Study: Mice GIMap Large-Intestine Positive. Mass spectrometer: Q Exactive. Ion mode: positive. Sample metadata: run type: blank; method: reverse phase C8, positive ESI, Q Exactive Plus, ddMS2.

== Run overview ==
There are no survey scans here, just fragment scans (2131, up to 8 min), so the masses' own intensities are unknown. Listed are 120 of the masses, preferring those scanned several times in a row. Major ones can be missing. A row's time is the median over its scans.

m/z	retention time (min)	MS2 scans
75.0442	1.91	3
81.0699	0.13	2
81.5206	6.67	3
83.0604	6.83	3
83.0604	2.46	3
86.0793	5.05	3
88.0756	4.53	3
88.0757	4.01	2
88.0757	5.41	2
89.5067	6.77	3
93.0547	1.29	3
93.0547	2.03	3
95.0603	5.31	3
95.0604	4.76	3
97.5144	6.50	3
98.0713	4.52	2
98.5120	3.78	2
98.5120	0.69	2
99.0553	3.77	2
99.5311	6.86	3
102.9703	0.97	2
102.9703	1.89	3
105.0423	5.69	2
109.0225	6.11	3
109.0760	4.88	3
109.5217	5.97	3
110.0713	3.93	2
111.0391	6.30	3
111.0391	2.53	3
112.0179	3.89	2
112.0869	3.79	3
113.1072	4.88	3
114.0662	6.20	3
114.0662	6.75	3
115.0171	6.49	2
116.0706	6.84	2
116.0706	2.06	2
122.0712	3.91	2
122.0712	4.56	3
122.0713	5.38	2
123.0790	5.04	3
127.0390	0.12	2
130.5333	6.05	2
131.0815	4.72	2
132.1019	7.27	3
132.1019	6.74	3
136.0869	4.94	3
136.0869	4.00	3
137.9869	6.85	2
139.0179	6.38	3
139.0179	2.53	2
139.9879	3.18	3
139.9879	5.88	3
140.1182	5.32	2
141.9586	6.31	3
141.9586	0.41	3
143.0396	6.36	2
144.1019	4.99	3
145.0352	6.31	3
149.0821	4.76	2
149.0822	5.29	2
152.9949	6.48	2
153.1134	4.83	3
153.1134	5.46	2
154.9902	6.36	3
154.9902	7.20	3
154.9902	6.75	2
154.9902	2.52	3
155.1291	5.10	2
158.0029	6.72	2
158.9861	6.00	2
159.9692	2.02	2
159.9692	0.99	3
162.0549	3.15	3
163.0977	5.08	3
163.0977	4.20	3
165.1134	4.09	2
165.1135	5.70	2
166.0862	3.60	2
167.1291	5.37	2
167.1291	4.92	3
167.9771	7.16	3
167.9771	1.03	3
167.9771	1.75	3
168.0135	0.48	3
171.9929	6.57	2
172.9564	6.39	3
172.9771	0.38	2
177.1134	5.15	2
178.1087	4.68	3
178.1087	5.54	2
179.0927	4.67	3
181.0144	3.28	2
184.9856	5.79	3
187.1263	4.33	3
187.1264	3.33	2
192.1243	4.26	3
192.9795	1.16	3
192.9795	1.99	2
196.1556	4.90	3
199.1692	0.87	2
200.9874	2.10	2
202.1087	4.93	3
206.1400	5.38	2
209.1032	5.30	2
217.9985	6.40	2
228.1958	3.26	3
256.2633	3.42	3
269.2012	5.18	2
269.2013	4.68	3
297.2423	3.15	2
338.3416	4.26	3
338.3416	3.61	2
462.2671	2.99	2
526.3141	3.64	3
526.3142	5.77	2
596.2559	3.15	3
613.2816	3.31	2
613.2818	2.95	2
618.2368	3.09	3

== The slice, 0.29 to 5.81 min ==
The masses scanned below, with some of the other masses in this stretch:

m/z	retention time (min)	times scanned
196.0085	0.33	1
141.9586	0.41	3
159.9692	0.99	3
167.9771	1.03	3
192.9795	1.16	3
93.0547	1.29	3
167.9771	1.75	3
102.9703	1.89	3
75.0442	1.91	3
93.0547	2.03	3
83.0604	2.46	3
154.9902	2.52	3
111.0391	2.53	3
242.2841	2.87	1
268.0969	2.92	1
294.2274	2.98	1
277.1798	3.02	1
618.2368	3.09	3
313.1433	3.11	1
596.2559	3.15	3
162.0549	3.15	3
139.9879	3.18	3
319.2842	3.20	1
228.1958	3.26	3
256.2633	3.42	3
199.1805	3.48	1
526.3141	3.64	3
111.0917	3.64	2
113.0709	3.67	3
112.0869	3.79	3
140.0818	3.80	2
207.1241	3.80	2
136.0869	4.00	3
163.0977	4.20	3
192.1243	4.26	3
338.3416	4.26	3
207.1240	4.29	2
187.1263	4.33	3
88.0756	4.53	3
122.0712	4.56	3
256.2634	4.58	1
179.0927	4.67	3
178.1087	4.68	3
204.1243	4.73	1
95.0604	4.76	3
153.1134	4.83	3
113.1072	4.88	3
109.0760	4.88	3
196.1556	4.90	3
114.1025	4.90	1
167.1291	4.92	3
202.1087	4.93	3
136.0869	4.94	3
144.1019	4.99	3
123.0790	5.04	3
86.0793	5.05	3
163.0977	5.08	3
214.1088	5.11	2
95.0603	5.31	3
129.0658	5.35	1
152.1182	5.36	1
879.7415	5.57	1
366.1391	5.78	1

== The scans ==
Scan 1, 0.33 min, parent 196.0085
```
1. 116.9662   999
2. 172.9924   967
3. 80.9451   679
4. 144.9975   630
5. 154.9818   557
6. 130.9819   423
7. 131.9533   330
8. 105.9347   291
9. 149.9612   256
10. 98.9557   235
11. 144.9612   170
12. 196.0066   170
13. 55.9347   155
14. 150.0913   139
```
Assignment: Likely inorganic or metal-containing ion.

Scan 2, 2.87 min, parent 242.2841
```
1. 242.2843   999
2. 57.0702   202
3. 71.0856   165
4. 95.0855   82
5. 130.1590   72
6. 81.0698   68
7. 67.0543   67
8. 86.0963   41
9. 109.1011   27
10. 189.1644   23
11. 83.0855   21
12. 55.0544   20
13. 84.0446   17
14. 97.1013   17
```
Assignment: The ion is C16H36N+.
Assigned peaks:
- m/z 55.0544 C4H7+
- m/z 57.0702 C4H9+
- m/z 71.0856 C5H11+
- m/z 83.0855 C6H11+
- m/z 86.0963 C5H12N+
- m/z 97.1013 C7H13+
- m/z 130.1590 C8H20N+
- m/z 242.2843 C16H36N+ (precursor)

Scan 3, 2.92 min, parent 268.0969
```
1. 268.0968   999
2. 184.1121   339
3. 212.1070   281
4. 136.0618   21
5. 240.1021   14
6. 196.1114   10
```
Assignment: The ion is C16H14NO3+. Likely class: Coumarins and derivatives. May be an in-source fragment.
Assigned peaks:
- m/z 184.1121 C13H14N+ (loss of C3O3)
- m/z 212.1070 C14H14NO+ (loss of C2O2)
- m/z 268.0968 C16H14NO3+ (precursor)

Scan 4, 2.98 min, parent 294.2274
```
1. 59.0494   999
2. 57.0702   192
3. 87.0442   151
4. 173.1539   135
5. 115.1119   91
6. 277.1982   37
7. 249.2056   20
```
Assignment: Likely formula C14H28O5 ([M+NH4]+, ion C14H32NO5+).
Assigned peaks:
- m/z 57.0702 C4H9+
- m/z 59.0494 C3H7O+
- m/z 87.0442 C4H7O2+
- m/z 115.1119 C7H15O+
- m/z 173.1539 C10H21O2+

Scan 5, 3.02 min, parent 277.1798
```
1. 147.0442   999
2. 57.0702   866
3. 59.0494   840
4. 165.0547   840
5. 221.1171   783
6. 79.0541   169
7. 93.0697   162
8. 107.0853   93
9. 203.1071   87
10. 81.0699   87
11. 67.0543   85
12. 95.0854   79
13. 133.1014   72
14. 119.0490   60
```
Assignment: The ion is C17H25O3+.
Assigned peaks:
- m/z 57.0702 C4H9+
- m/z 59.0494 C3H7O+
- m/z 67.0543 C5H7+
- m/z 79.0541 C6H7+
- m/z 81.0699 C6H9+
- m/z 93.0697 C7H9+
- m/z 95.0854 C7H11+
- m/z 107.0853 C8H11+
- m/z 119.0490 C8H7O+
- m/z 133.1014 C10H13+
- m/z 147.0442 C9H7O2+
- m/z 165.0547 C9H9O3+
- m/z 203.1071 C13H15O2+ (loss of C4H10O)
- m/z 221.1171 C13H17O3+ (loss of C4H8)

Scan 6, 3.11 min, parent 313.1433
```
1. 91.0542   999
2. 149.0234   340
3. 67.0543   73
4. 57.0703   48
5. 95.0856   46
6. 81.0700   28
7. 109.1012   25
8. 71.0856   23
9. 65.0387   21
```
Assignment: The ion is C19H21O4+. Likely class: Benzene and substituted derivatives.
Assigned peaks:
- m/z 57.0703 C4H9+
- m/z 67.0543 C5H7+
- m/z 91.0542 C7H7+
- m/z 95.0856 C7H11+
- m/z 149.0234 C8H5O3+

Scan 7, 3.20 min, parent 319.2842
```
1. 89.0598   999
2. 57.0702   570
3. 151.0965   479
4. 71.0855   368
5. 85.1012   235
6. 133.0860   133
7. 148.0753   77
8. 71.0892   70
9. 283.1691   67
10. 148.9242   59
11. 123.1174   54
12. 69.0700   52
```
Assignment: Triethylene Glycol Monododecyl Ether, C18H38O4, [M+H]+, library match (level 2). SMILES C(COCCCCCCCCCCCC)OCCOCCO Chain, branch and double-bond positions are not determined.
Assigned peaks:
- m/z 57.0702 C4H9+
- m/z 71.0855 C5H11+
- m/z 85.1012 C6H13+
- m/z 151.0965 C6H15O4+

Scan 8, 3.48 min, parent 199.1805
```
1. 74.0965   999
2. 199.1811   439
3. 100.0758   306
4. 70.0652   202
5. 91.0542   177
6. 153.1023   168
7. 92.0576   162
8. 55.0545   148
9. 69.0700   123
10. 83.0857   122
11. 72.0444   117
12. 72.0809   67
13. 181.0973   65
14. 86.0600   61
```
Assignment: Likely formula C11H22N2O ([M+H]+, ion C11H23N2O+). Likely class: Organic carbonic acids and derivatives.
Chance of each structure for C11H22N2O [M+H]+:
- 0.39 3-cyclohexyl-1,1-diethylurea, CCN(CC)C(=O)NC1CCCCC1
- 0.03 3-(cyclopentylmethyl)-1,1-diethylurea, CCN(CC)C(=O)NCC1CCCC1
- 0.58 other
Assigned peaks:
- m/z 55.0545 C4H7+
- m/z 69.0700 C5H9+
- m/z 70.0652 C4H8N+
- m/z 72.0444 C3H6NO+
- m/z 72.0809 C4H10N+
- m/z 74.0965 C4H12N+
- m/z 83.0857 C6H11+
- m/z 86.0600 C4H8NO+
- m/z 91.0542 C7H7+
- m/z 100.0758 C5H10NO+ (loss of C6H13N)
- m/z 199.1811 C11H23N2O+ (precursor)

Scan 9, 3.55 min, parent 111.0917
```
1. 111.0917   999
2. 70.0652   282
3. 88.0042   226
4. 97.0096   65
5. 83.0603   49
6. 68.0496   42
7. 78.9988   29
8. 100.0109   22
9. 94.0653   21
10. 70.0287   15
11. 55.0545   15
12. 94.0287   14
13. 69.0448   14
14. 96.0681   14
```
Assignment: The ion is C6H11N2+.
Assigned peaks:
- m/z 55.0545 C4H7+ (loss of C2H4N2)
- m/z 68.0496 C4H6N+ (loss of C2H5N)
- m/z 69.0448 C3H5N2+ (loss of C3H6)
- m/z 70.0652 C4H8N+ (loss of C2H3N)
- m/z 83.0603 C4H7N2+ (loss of C2H4)
- m/z 94.0653 C6H8N+ (loss of NH3)
- m/z 111.0917 C6H11N2+ (precursor)

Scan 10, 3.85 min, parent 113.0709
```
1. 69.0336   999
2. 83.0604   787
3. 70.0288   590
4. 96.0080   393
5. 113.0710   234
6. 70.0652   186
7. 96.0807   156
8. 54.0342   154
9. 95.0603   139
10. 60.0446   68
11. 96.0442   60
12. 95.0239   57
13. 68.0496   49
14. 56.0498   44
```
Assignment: Likely formula C5H8N2O ([M+H]+, ion C5H9N2O+).
Chance of each structure for C5H8N2O [M+H]+:
- 0.15 2H-pyrimidin-1-ylmethanol, OCN1C=CC=NC1
- 0.03 1H-pyrazin-4-ylmethanol, OCN1C=CNC=C1
- 0.82 other
Assigned peaks:
- m/z 54.0342 C3H4N+ (loss of C2H5NO)
- m/z 56.0498 C3H6N+ (loss of C2H3NO)
- m/z 60.0446 C2H6NO+ (loss of C3H3N)
- m/z 68.0496 C4H6N+ (loss of CH3NO)
- m/z 69.0336 C4H5O+ (loss of CH4N2)
- m/z 70.0288 C3H4NO+ (loss of C2H5N)
- m/z 70.0652 C4H8N+ (loss of HNCO)
- m/z 83.0604 C4H7N2+ (loss of CH2O)
- m/z 95.0603 C5H7N2+ (loss of H2O)
- m/z 96.0442 C5H6NO+ (loss of NH3)
- m/z 113.0710 C5H9N2O+ (precursor)

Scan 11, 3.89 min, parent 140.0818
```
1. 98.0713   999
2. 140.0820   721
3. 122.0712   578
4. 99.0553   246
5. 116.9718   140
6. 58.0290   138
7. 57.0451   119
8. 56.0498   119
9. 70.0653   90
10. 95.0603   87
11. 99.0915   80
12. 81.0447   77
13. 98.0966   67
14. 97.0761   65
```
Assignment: Likely formula C6H9N3O ([M+H]+, ion C6H10N3O+).
Assigned peaks:
- m/z 56.0498 C3H6N+ (loss of C3H4N2O)
- m/z 57.0451 C2H5N2+ (loss of C4H5NO)
- m/z 58.0290 C2H4NO+ (loss of C4H6N2)
- m/z 70.0653 C4H8N+ (loss of C2H2N2O)
- m/z 81.0447 C4H5N2+ (loss of C2H5NO)
- m/z 95.0603 C5H7N2+ (loss of CH3NO)
- m/z 97.0761 C5H9N2+ (loss of HNCO)
- m/z 98.0713 C4H8N3+ (loss of C2H2O)
- m/z 99.0553 C4H7N2O+ (loss of C2H3N)
- m/z 122.0712 C6H8N3+ (loss of H2O)
- m/z 140.0820 C6H10N3O+ (precursor)

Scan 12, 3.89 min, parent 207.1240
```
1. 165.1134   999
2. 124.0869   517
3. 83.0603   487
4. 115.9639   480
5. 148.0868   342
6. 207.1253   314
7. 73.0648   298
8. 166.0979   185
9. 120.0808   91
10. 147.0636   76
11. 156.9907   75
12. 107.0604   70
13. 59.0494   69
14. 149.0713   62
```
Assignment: Ion formula probably C10H15N4O+.
Assigned peaks:
- m/z 59.0494 C3H7O+
- m/z 73.0648 C4H9O+
- m/z 83.0603 C4H7N2+
- m/z 107.0604 C6H7N2+
- m/z 120.0808 C8H10N+ (loss of C2H5N3O)
- m/z 124.0869 C6H10N3+ (loss of C4H5NO)
- m/z 148.0868 C8H10N3+ (loss of C2H5NO)
- m/z 149.0713 C8H9N2O+ (loss of C2H6N2)
- m/z 165.1134 C8H13N4+ (loss of C2H2O)
- m/z 166.0979 C8H12N3O+ (loss of C2H3N)
- m/z 207.1253 C10H15N4O+ (precursor)

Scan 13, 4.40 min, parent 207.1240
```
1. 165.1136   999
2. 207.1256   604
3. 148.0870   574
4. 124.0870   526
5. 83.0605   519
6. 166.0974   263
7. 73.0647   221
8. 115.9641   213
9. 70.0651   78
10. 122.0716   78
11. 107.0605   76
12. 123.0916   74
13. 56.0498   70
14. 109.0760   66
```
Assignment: Level 3: C10H11N3O | [M+NH4]+ | O=C(c1cccnc1)N1N=CCC1C or isomer Alternative with the same formula: Azolimine (Cn1c(O)cn(-c2ccccc2)c1=N). Compound class: Pyridines and derivatives.
Assigned peaks:
- m/z 83.0605 C4H7N2+
- m/z 124.0870 C6H10N3+ (loss of C4H5NO)
- m/z 148.0870 C8H10N3+ (loss of C2H5NO)
- m/z 165.1136 C8H13N4+ (loss of C2H2O)
- m/z 166.0974 C8H12N3O+ (loss of C2H3N)
- m/z 207.1256 C10H15N4O+ (precursor)

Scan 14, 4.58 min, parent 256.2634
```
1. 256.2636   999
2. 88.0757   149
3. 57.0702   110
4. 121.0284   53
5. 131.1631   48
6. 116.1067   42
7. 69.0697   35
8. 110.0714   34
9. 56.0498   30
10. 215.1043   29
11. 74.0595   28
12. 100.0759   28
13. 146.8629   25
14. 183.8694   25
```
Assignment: Likely formula C16H33NO ([M+H]+, ion C16H34NO+).
Chance of each structure for C16H33NO [M+H]+:
- 0.13 Palmitamide, CCCCCCCCCCCCCCCC(N)=O
- 0.87 other
Assigned peaks:
- m/z 56.0498 C3H6N+
- m/z 57.0702 C4H9+
- m/z 69.0697 C5H9+
- m/z 74.0595 C3H8NO+
- m/z 88.0757 C4H10NO+
- m/z 100.0759 C5H10NO+
- m/z 116.1067 C6H14NO+
- m/z 256.2636 C16H34NO+ (precursor)

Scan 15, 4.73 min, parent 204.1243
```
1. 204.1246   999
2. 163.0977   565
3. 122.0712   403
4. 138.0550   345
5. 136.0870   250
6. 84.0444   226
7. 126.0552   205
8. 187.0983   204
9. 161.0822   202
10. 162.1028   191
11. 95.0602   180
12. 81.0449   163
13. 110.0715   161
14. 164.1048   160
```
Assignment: The ion is C10H14N5+.
Assigned peaks:
- m/z 81.0449 C4H5N2+
- m/z 95.0602 C5H7N2+
- m/z 110.0715 C5H8N3+ (loss of C5H6N2)
- m/z 122.0712 C6H8N3+ (loss of C4H6N2)
- m/z 136.0870 C7H10N3+ (loss of C3H4N2)
- m/z 161.0822 C8H9N4+ (loss of C2H5N)
- m/z 162.1028 C9H12N3+ (loss of CH2N2)
- m/z 163.0977 C8H11N4+ (loss of C2H3N)
- m/z 164.1048 C8H12N4+•
- m/z 187.0983 C10H11N4+ (loss of NH3)
- m/z 204.1246 C10H14N5+ (precursor)

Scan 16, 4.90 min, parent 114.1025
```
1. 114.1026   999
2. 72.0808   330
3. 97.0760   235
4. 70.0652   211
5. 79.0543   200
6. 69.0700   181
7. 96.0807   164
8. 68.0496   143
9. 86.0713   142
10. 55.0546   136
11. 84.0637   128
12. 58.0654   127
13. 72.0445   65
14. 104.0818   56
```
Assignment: The ion is C5H12N3+.
Assigned peaks:
- m/z 55.0546 C4H7+ (loss of CH5N3)
- m/z 58.0654 C3H8N+ (loss of C2H4N2)
- m/z 68.0496 C4H6N+ (loss of CH6N2)
- m/z 70.0652 C4H8N+ (loss of CH4N2)
- m/z 72.0808 C4H10N+ (loss of CH2N2)
- m/z 86.0713 C3H8N3+ (loss of C2H4)
- m/z 97.0760 C5H9N2+ (loss of NH3)
- m/z 114.1026 C5H12N3+ (precursor)

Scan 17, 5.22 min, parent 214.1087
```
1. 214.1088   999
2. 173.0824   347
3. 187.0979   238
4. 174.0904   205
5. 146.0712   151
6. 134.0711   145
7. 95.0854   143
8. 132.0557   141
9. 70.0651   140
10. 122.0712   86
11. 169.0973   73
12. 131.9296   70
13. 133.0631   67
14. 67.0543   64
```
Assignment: Ion formula probably C11H12N5+.
Assigned peaks:
- m/z 67.0543 C5H7+
- m/z 70.0651 C4H8N+
- m/z 122.0712 C6H8N3+ (loss of C5H4N2)
- m/z 132.0557 C7H6N3+ (loss of C4H6N2)
- m/z 133.0631 C7H7N3+•
- m/z 134.0711 C7H8N3+ (loss of C4H4N2)
- m/z 146.0712 C8H8N3+ (loss of C3H4N2)
- m/z 173.0824 C9H9N4+ (loss of C2H3N)
- m/z 174.0904 C9H10N4+•
- m/z 187.0979 C10H11N4+ (loss of HCN)
- m/z 214.1088 C11H12N5+ (precursor)

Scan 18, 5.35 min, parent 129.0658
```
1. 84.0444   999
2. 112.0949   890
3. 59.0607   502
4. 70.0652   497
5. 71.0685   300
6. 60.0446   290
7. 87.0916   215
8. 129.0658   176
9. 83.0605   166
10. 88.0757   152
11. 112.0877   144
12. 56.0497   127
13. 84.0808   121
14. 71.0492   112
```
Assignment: The ion is C5H9N2O2+.
Assigned peaks:
- m/z 56.0497 C3H6N+ (loss of C2H3NO2)
- m/z 59.0607 C2H7N2+ (loss of C3H2O2)
- m/z 60.0446 C2H6NO+ (loss of C3H3NO)
- m/z 70.0652 C4H8N+ (loss of CHNO2)
- m/z 71.0492 C4H7O+ (loss of CH2N2O)
- m/z 83.0605 C4H7N2+ (loss of CH2O2)
- m/z 84.0444 C4H6NO+ (loss of CH3NO)
- m/z 129.0658 C5H9N2O2+ (precursor)

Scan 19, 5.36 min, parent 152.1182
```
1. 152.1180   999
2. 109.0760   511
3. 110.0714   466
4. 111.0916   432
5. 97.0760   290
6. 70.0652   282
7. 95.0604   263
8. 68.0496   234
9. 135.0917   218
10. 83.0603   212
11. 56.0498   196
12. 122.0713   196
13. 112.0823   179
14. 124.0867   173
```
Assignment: The ion is C8H14N3+.
Assigned peaks:
- m/z 56.0498 C3H6N+ (loss of C5H8N2)
- m/z 68.0496 C4H6N+ (loss of C4H8N2)
- m/z 70.0652 C4H8N+ (loss of C4H6N2)
- m/z 83.0603 C4H7N2+ (loss of C4H7N)
- m/z 95.0604 C5H7N2+ (loss of C3H7N)
- m/z 97.0760 C5H9N2+ (loss of C3H5N)
- m/z 109.0760 C6H9N2+ (loss of C2H5N)
- m/z 110.0714 C5H8N3+ (loss of C3H6)
- m/z 111.0916 C6H11N2+ (loss of C2H3N)
- m/z 122.0713 C6H8N3+ (loss of C2H6)
- m/z 124.0867 C6H10N3+ (loss of C2H4)
- m/z 135.0917 C8H11N2+ (loss of NH3)
- m/z 152.1180 C8H14N3+ (precursor)

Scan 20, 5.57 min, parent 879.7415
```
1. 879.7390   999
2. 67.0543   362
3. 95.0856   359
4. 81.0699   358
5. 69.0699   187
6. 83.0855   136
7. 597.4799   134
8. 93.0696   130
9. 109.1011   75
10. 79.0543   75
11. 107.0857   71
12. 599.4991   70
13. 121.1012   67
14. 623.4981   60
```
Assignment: Likely formula C55H100O6 ([M+Na]+, ion C55H100NaO6+). Likely class: Glycerolipids.
Assigned peaks:
- m/z 67.0543 C5H7+
- m/z 69.0699 C5H9+
- m/z 79.0543 C6H7+
- m/z 81.0699 C6H9+
- m/z 83.0855 C6H11+
- m/z 93.0696 C7H9+
- m/z 95.0856 C7H11+
- m/z 107.0857 C8H11+
- m/z 109.1011 C8H13+
- m/z 121.1012 C9H13+
- m/z 879.7390 C55H100NaO6+ (precursor)

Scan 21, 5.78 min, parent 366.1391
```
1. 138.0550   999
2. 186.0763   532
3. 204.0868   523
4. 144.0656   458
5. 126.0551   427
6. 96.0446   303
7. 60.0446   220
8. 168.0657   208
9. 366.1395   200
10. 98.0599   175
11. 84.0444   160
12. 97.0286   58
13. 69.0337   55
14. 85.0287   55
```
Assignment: The ion is C14H24NO10+. Likely class: Organooxygen compounds.
Assigned peaks:
- m/z 60.0446 C2H6NO+
- m/z 69.0337 C4H5O+
- m/z 84.0444 C4H6NO+
- m/z 85.0287 C4H5O2+
- m/z 96.0446 C5H6NO+
- m/z 97.0286 C5H5O2+
- m/z 98.0599 C5H8NO+
- m/z 126.0551 C6H8NO2+
- m/z 138.0550 C7H8NO2+
- m/z 144.0656 C6H10NO3+
- m/z 168.0657 C8H10NO3+
- m/z 186.0763 C8H12NO4+
- m/z 204.0868 C8H14NO5+
- m/z 366.1395 C14H24NO10+ (precursor)

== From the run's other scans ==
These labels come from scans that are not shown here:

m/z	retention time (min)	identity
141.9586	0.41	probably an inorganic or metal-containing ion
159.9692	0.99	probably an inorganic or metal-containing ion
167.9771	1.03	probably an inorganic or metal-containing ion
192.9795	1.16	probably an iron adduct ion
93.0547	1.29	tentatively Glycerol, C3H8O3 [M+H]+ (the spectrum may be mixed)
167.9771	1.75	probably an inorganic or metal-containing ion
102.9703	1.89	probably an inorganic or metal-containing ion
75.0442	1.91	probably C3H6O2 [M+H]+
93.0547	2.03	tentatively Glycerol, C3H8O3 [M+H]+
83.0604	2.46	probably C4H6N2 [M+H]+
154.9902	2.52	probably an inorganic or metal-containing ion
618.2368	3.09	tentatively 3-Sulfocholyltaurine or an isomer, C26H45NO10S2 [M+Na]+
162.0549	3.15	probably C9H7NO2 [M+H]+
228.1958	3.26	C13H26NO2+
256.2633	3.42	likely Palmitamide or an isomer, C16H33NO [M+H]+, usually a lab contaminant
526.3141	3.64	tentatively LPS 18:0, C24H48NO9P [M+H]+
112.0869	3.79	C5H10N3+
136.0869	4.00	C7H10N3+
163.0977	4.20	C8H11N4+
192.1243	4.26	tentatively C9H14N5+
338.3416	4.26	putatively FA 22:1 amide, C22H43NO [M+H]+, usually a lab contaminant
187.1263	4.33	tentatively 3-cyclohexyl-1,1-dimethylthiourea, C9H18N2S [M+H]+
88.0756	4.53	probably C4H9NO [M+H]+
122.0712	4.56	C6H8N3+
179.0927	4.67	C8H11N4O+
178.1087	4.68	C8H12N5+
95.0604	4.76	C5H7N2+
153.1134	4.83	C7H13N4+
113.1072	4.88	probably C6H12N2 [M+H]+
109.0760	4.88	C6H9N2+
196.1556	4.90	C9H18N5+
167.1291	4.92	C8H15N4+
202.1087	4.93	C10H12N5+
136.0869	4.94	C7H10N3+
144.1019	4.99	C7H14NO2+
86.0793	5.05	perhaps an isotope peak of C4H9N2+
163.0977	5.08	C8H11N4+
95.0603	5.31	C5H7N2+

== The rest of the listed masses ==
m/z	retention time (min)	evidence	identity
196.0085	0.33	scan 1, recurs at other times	probably an inorganic or metal-containing ion (perhaps background, or a peak's tail)
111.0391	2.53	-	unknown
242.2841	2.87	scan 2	C16H36N+
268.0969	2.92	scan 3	C16H14NO3+
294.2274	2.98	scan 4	probably C14H28O5 [M+NH4]+
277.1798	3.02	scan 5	C17H25O3+
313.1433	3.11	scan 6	C19H21O4+
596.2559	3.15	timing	probably [M+H]+ of the molecule that gives 618.2368 (tentatively 3-Sulfocholyltaurine or an isomer)
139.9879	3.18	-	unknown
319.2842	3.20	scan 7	putatively Triethylene Glycol Monododecyl Ether or an isomer, C18H38O4 [M+H]+, usually a lab contaminant
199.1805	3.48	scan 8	probably C11H22N2O [M+H]+
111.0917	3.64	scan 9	C6H11N2+
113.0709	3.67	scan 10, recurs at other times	probably C5H8N2O [M+H]+ (perhaps background, or a peak's tail)
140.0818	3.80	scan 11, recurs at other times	probably C6H9N3O [M+H]+ (perhaps background, or a peak's tail)
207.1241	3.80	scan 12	tentatively C10H15N4O+
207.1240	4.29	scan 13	tentatively CC1CC=NN1C(=O)c1cccnc1 or an isomer, C10H11N3O [M+NH4]+
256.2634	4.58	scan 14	probably C16H33NO [M+H]+
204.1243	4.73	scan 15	C10H14N5+
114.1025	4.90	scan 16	C5H12N3+
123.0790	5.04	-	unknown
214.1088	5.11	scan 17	tentatively C11H12N5+
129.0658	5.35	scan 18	C5H9N2O2+
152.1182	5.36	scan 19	C8H14N3+
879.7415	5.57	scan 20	probably C55H100O6 [M+Na]+
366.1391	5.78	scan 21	C14H24NO10+

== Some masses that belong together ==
- At 3.09 min, 2 masses probably come from one molecule, tentatively 3-Sulfocholyltaurine or an isomer (C26H45NO10S2): 618.2368 [M+Na]+ and 596.2559 [M+H]+.